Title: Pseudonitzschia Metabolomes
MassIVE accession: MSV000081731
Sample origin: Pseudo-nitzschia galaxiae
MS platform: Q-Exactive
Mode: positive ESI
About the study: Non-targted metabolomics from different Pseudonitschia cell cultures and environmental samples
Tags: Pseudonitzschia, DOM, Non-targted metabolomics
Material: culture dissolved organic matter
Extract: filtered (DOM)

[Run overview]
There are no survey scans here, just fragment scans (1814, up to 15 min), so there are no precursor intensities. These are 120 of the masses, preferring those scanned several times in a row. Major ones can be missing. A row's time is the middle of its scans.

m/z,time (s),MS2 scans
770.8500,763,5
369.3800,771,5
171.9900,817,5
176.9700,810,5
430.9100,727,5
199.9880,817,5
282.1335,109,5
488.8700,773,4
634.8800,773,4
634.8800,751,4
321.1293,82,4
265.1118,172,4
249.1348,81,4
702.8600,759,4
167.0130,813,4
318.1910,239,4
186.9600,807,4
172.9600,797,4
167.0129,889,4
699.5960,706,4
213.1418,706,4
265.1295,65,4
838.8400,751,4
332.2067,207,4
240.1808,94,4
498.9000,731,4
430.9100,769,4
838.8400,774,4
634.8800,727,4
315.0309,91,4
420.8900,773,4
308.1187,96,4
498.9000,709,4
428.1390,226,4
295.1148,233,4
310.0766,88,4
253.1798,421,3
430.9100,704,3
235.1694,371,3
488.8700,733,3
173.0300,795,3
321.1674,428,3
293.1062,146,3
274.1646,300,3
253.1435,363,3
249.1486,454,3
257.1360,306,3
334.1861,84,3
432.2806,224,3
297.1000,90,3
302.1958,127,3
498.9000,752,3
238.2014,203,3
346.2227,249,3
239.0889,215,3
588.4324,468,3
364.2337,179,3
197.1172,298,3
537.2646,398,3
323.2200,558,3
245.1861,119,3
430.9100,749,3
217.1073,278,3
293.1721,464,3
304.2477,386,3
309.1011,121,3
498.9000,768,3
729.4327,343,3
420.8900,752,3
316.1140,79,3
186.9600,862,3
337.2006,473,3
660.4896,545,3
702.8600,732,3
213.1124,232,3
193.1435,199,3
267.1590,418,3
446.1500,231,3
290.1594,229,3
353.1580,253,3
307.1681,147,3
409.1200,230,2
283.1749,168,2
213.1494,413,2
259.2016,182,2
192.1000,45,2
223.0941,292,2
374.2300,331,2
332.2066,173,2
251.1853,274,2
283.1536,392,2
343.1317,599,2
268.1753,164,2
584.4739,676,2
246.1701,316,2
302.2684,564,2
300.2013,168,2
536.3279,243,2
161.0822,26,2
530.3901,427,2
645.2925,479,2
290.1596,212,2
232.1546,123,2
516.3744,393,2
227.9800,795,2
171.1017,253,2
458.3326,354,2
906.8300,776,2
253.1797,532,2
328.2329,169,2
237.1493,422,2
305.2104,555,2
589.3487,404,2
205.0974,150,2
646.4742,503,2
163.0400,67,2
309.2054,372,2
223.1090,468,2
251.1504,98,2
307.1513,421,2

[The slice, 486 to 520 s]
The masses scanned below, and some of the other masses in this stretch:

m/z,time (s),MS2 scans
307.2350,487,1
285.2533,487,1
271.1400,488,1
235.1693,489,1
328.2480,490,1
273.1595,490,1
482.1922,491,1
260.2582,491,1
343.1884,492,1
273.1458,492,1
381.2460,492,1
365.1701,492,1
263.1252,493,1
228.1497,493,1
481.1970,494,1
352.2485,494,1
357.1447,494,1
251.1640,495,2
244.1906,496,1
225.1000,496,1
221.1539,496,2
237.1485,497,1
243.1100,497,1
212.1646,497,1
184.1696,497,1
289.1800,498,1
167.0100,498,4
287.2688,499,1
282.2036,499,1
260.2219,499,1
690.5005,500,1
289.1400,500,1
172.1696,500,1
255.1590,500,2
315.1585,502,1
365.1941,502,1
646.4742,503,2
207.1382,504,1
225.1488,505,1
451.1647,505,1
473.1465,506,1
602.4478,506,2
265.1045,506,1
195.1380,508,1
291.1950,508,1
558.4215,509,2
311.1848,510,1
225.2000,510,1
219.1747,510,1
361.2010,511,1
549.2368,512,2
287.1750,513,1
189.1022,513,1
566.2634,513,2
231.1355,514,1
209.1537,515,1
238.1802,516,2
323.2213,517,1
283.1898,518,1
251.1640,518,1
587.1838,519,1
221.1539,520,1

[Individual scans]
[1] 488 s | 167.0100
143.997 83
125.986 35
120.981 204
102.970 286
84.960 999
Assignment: Likely calcium adduct ion: CaC3H8N2O2Na+. Confidence 0.86.

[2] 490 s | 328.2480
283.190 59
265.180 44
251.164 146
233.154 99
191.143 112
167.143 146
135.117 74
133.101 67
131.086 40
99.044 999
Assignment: Tentative composition C18H34NO4+. Another ion of the same compound would help confirm this. Confidence 0.57.

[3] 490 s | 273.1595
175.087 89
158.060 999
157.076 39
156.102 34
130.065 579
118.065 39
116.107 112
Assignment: Likely formula C16H20N2O2 ([M+H]+, ion C16H21N2O2+). Confidence 0.99. Class: Indoles and derivatives.
Ranked candidates for C16H20N2O2 [M+H]+:
- N-[2-(1H-indol-3-yl)-2-oxoethyl]hexanamide, CCCCCC(=O)NCC(=O)c1c[nH]c2ccccc12 (31%)
- something else (69%)

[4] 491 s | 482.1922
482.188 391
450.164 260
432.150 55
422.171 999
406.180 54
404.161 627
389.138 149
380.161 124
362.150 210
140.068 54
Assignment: Neutral losses: C2H4O2 to 422.171. Likely formula C25H27N3O7 ([M+H]+, ion C25H28N3O7+). Confidence 0.86. Class: Tetrapyrroles and derivatives.

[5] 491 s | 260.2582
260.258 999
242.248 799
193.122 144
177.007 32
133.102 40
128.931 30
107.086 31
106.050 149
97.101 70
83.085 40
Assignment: Likely formula C15H33NO2 ([M+H]+, ion C15H34NO2+). Confidence 0.93.
Ranked candidates for C15H33NO2 [M+H]+:
- 1-(hydroxyamino)pentadecan-2-ol, CCCCCCCCCCCCCC(O)CNO (20%)
- something else (80%)

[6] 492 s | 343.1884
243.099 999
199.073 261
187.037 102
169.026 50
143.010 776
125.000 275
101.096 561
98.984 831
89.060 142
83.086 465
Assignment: [M+H]+ of C14H31O7P; best candidate, uncertain: bis(2-butoxyethyl) 2-hydroxyethyl phosphate, CCCCOCCOP(=O)(OCCO)OCCOCCCC. Confidence 0.63. Class: Organic phosphoric acids and derivatives.
Ranked candidates for C14H31O7P [M+H]+:
- bis(2-butoxyethyl) 2-hydroxyethyl phosphate, CCCCOCCOP(=O)(OCCO)OCCOCCCC (63%)
- CCCCOCCOCCOP(=O)(O)OCCOCCCC (in silico) (5%)
- something else (32%)

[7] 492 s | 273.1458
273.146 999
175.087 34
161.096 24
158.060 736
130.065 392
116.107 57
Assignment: Ion formula C15H22NaO3+; adduct and structure open. Another ion of the same compound would help confirm this. Much of the strong signal is not assigned to this ion.

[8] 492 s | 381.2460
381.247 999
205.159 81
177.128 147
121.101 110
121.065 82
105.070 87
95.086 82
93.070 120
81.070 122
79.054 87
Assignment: Small ions: 121.101 C9H13+, 105.070 C8H9+, 93.070 C7H9+, 81.070 C6H9+, 79.054 C6H7+. Ranked ion formulas (unconfirmed): C22H37O3S+, score 0.55. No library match.

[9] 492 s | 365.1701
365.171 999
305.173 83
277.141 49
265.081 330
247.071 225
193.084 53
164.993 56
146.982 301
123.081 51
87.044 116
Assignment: Comes out with scan 6, and together they fit one molecule, C14H31O7P, as [M+H]+ there and [M+Na]+ here. [M+Na]+ of C14H31O7P; a weak lead is bis(2-butoxyethyl) 2-hydroxyethyl phosphate, CCCCOCCOP(=O)(OCCO)OCCOCCCC or something close to it. Confidence 0.51. Class: Organic phosphoric acids and derivatives.
Ranked candidates for C14H31O7P [M+Na]+:
- bis(2-butoxyethyl) 2-hydroxyethyl phosphate, CCCCOCCOP(=O)(OCCO)OCCOCCCC (36%)
- something else (64%)

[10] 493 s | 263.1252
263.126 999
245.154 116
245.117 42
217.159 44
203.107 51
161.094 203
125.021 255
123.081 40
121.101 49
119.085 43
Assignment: Likely formula C13H20O4 ([M+Na]+, ion C13H20NaO4+). Confidence 0.93.

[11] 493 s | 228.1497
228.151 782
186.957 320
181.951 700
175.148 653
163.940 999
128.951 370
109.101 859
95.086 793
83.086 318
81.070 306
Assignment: Tentative composition C14H18N3+. This scan alone may not settle the call.

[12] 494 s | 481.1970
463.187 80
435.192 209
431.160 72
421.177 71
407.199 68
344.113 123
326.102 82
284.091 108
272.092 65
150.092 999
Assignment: Likely formula C26H28N2O7 ([M+H]+, ion C26H29N2O7+). Confidence 0.88.

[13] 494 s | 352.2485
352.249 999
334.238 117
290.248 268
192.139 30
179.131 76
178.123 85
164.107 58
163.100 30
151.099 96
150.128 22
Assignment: Ion formula C20H34NO4+; adduct and structure open. Confidence 1.00.

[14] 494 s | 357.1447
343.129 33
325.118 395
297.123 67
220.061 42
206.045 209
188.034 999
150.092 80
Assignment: Tentative composition C19H21N2O5+. Confidence 0.85.

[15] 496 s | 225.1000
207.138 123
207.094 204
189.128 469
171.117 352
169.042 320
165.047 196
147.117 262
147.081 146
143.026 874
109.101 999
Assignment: Small ions: 109.101 C8H13+. No formula scored well. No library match.

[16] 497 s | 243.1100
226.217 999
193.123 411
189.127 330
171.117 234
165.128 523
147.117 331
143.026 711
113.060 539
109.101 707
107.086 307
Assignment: Small ions: 147.117 C11H15+, 113.060 C6H9O2+, 109.101 C8H13+, 107.086 C8H11+. No formula scored well. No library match.

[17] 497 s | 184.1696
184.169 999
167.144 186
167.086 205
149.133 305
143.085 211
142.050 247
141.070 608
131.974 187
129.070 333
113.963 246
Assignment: Neutral losses: NH3 to 167.144, H2O + NH3 to 149.133. Ion formula C11H22NO+; adduct and structure open.

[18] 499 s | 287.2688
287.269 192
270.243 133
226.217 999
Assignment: Likely formula C16H34N2O2 ([M+H]+, ion C16H35N2O2+). Confidence 0.99.
Ranked candidates for C16H34N2O2 [M+H]+:
- N-[2-(2-hydroxyethylamino)ethyl]dodecanamide, CCCCCCCCCCCC(=O)NCCNCCO (46%)
- something else (54%)

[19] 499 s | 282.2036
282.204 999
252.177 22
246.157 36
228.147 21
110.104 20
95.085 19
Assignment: Ion formula C14H29NNaO3+; adduct and structure open. Another ion of the same compound would help confirm this.

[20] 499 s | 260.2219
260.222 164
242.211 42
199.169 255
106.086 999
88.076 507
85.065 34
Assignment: [M+H]+ of C14H29NO3, probably N,N-bis(2-hydroxyethyl)decanamide, CCCCCCCCCC(=O)N(CCO)CCO. Confidence 0.77. Class: Fatty Acyls.
Ranked candidates for C14H29NO3 [M+H]+:
- N,N-bis(2-hydroxyethyl)decanamide, CCCCCCCCCC(=O)N(CCO)CCO (77%)
- something else (23%)

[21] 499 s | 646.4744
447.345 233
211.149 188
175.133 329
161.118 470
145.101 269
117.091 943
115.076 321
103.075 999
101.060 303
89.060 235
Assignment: Likely formula C31H64O12 ([M+NH4]+, ion C31H68NO12+). Confidence 0.80.

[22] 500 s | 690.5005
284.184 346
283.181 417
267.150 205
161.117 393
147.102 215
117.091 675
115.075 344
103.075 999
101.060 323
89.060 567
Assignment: Likely formula C33H68O13 ([M+NH4]+, ion C33H72NO13+). Confidence 0.74.

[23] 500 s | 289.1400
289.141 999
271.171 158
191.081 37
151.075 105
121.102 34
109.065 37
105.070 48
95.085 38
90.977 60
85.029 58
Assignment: Likely formula C15H22O4 ([M+Na]+, ion C15H22NaO4+). This scan alone may not settle the call. Confidence 0.75.

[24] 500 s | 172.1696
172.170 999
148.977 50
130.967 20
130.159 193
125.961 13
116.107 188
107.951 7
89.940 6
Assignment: Neutral losses: C2H2O to 130.159, C4H8 to 116.107. [M+H]+ of C10H21NO; best candidate, uncertain: N,N-Dibutylacetamide, CCCCN(CCCC)C(C)=O. Confidence 0.65. Class: Carboxylic acids and derivatives.
Ranked candidates for C10H21NO [M+H]+:
- N,N-Dibutylacetamide, CCCCN(CCCC)C(C)=O (65%)
- something else (35%)

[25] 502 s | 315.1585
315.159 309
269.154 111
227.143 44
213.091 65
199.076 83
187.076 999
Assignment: Ion formula C19H23O4+; adduct and structure open. Confidence 1.00. Class: Prenol lipids.

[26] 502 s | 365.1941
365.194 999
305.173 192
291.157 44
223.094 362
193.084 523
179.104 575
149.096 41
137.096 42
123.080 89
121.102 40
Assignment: Neutral losses: C2H4O2 to 305.173. Likely formula C18H30O6 ([M+Na]+, ion C18H30NaO6+). Confidence 0.83.

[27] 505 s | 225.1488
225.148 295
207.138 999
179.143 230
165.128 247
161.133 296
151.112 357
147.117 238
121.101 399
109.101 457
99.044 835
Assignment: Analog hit: 7-methylidene-10-oxo-4-propan-2-ylundec-5-enoic acid | C=C(C=CC(CCC(=O)O)C(C)C)CCC(C)=O | [M+H]+ | delta -28.0313 | -C2H4. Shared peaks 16, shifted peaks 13. So [M+H]+ of C13H20O3. The link is tentative.

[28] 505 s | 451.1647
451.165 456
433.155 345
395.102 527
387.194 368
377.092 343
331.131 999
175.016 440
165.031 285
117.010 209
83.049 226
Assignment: Neutral losses: H2O to 433.155, C4H8 to 395.102. Small ions: 83.049 C5H7O+. Ranked ion formulas (unconfirmed): C19H33O8P2+, score 0.70; C24H29NaO5P+, score 0.08. The first would be C19H32O8P2 as [M+H]+. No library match.

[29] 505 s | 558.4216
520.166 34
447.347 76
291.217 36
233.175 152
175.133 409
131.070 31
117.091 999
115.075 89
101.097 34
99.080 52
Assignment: [M+NH4]+ of C27H56O10; best candidate, uncertain: PPG (9), CC(O)COC(C)COC(C)COC(C)COC(C)COC(C)COC(C)COC(C)COC(C)CO. Confidence 0.67. Class: Organooxygen compounds.
Ranked candidates for C27H56O10 [M+NH4]+:
- PPG (9), CC(O)COC(C)COC(C)COC(C)COC(C)COC(C)COC(C)COC(C)COC(C)CO (67%)
- something else (33%)

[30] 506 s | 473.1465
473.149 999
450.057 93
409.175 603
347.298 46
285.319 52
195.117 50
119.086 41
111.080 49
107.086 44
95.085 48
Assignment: Small ions: 119.086 C9H11+, 111.080 C7H11O+, 107.086 C8H11+, 95.085 C7H11+. No formula scored well. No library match.

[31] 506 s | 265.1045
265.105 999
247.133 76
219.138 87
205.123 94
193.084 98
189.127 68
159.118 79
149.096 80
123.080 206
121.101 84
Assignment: Likely formula C12H18O5 ([M+Na]+, ion C12H18NaO5+). Confidence 0.82.

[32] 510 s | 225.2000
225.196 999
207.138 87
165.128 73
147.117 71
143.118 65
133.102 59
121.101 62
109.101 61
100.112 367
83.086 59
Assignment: No formula scored well. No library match.

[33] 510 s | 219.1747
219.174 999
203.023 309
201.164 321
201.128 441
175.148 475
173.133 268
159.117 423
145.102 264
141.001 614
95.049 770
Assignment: Ion formula C15H23O+; adduct and structure open. Confidence 0.97.

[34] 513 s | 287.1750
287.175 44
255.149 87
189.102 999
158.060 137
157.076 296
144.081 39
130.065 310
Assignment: Small ions: 157.076 C10H9N2+, 130.065 C9H8N+. Commonly read as 130.065 (indole methylene), though other structures fit. Ranked ion formulas (unconfirmed): C17H23N2O2+, score 0.86. The first would be C17H22N2O2 as [M+H]+. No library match.

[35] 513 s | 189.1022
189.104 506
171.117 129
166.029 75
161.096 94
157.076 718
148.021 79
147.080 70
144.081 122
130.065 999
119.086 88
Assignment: Neutral losses: CH4O to 157.076, CH3NO to 144.081. Likely formula C11H12N2O ([M+H]+, ion C11H13N2O+). Confidence 0.74.

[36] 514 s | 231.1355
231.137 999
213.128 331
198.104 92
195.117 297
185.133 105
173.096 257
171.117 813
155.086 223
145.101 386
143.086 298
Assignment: Small ions: 155.086 C12H11+. No formula scored well. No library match.

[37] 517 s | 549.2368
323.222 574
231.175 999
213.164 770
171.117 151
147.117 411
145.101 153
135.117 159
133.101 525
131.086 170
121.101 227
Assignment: A weak lead: SQMG 16:4, C25H40O11S, [M+H]+. Confidence 0.68.

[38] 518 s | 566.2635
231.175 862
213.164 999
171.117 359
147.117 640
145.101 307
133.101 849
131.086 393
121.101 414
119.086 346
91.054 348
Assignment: Comes out with scan 37, and together they fit one molecule, C25H40O11S, as [M+H]+ there and [M+NH4]+ here. A weak lead: SQMG 16:4, C25H40O11S, [M+NH4]+. Confidence 0.56.

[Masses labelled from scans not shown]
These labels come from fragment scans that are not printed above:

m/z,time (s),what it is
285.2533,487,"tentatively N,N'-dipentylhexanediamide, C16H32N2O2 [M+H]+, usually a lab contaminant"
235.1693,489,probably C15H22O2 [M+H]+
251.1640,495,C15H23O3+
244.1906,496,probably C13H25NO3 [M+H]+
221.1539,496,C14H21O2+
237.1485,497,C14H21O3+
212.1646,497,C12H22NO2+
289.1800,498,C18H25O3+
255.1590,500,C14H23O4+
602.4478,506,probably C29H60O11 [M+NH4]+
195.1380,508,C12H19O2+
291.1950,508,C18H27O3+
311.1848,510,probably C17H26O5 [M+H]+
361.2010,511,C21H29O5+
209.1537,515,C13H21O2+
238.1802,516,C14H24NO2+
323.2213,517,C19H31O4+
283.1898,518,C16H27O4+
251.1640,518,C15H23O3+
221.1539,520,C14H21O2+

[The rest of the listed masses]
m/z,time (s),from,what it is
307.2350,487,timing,"probably [M+Na]+ of the molecule that gives 285.2533 (tentatively N,N'-dipentylhexanediamide), usually a lab contaminant"
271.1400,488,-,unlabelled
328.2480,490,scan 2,tentatively C18H34NO4+
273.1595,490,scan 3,probably C16H20N2O2 [M+H]+
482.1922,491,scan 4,probably C25H27N3O7 [M+H]+
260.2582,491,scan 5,probably C15H33NO2 [M+H]+
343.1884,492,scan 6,"tentatively bis(2-butoxyethyl) 2-hydroxyethyl phosphate, C14H31O7P [M+H]+, usually a lab contaminant"
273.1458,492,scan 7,probably C15H22NaO3+ (the spectrum may be mixed)
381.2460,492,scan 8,unlabelled
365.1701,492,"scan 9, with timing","probably [M+Na]+ of the molecule that gives 343.1884 (tentatively bis(2-butoxyethyl) 2-hydroxyethyl phosphate), usually a lab contaminant"
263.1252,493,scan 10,probably C13H20O4 [M+Na]+
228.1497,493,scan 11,tentatively C14H18N3+
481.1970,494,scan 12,probably C26H28N2O7 [M+H]+
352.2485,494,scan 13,C20H34NO4+
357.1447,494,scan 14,tentatively C19H21N2O5+
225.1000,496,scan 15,unlabelled
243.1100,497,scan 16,unlabelled
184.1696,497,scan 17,probably C11H22NO+
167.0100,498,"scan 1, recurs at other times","probably a calcium adduct ion (perhaps background, or a peak's tail)"
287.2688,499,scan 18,probably C16H34N2O2 [M+H]+
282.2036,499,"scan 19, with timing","probably [M+Na]+ of the molecule that gives 260.2219 (likely N,N-bis(2-hydroxyethyl)decanamide), usually a lab contaminant"
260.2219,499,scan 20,"likely N,N-bis(2-hydroxyethyl)decanamide, C14H29NO3 [M+H]+, usually a lab contaminant"
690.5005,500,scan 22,probably C33H68O13 [M+NH4]+
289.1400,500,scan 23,probably C15H22O4 [M+Na]+
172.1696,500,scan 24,"tentatively N,N-Dibutylacetamide, C10H21NO [M+H]+, usually a lab contaminant"
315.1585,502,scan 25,C19H23O4+
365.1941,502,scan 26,probably C18H30O6 [M+Na]+
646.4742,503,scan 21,probably C31H64O12 [M+NH4]+
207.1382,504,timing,probably [M+H-H2O]+ of the molecule that gives 225.1488 (C13H20O3)
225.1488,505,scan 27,probably C13H20O3 [M+H]+
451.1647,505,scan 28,unlabelled
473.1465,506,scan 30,unlabelled
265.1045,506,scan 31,probably C12H18O5 [M+Na]+
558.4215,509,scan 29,"tentatively PPG (9), C27H56O10 [M+NH4]+, usually a lab contaminant"
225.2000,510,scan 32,unlabelled
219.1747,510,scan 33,C15H23O+
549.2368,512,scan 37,"tentatively SQMG 16:4, C25H40O11S [M+H]+"
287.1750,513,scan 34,unlabelled
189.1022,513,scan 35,probably C11H12N2O [M+H]+
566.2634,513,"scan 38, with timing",probably [M+NH4]+ of the molecule that gives 549.2368 (tentatively SQMG 16:4)
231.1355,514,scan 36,unlabelled
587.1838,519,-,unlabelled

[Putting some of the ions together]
- At 487 s, 2 masses probably come from one molecule, tentatively N,N'-dipentylhexanediamide (C16H32N2O2), usually a lab contaminant: 285.2533 [M+H]+ and 307.2350 [M+Na]+.
- At 492 s, 2 masses probably come from one molecule, tentatively bis(2-butoxyethyl) 2-hydroxyethyl phosphate (C14H31O7P), usually a lab contaminant: 343.1884 [M+H]+ and 365.1701 [M+Na]+.
- At 499 s, 2 masses probably come from one molecule, likely N,N-bis(2-hydroxyethyl)decanamide (C14H29NO3), usually a lab contaminant: 260.2219 [M+H]+ and 282.2036 [M+Na]+.
- At 505 s, 2 masses probably come from one molecule, C13H20O3: 225.1488 [M+H]+ and 207.1382 [M+H-H2O]+.
- At 512 s, 2 masses probably come from one molecule, tentatively SQMG 16:4 (C25H40O11S): 549.2368 [M+H]+ and 566.2634 [M+NH4]+.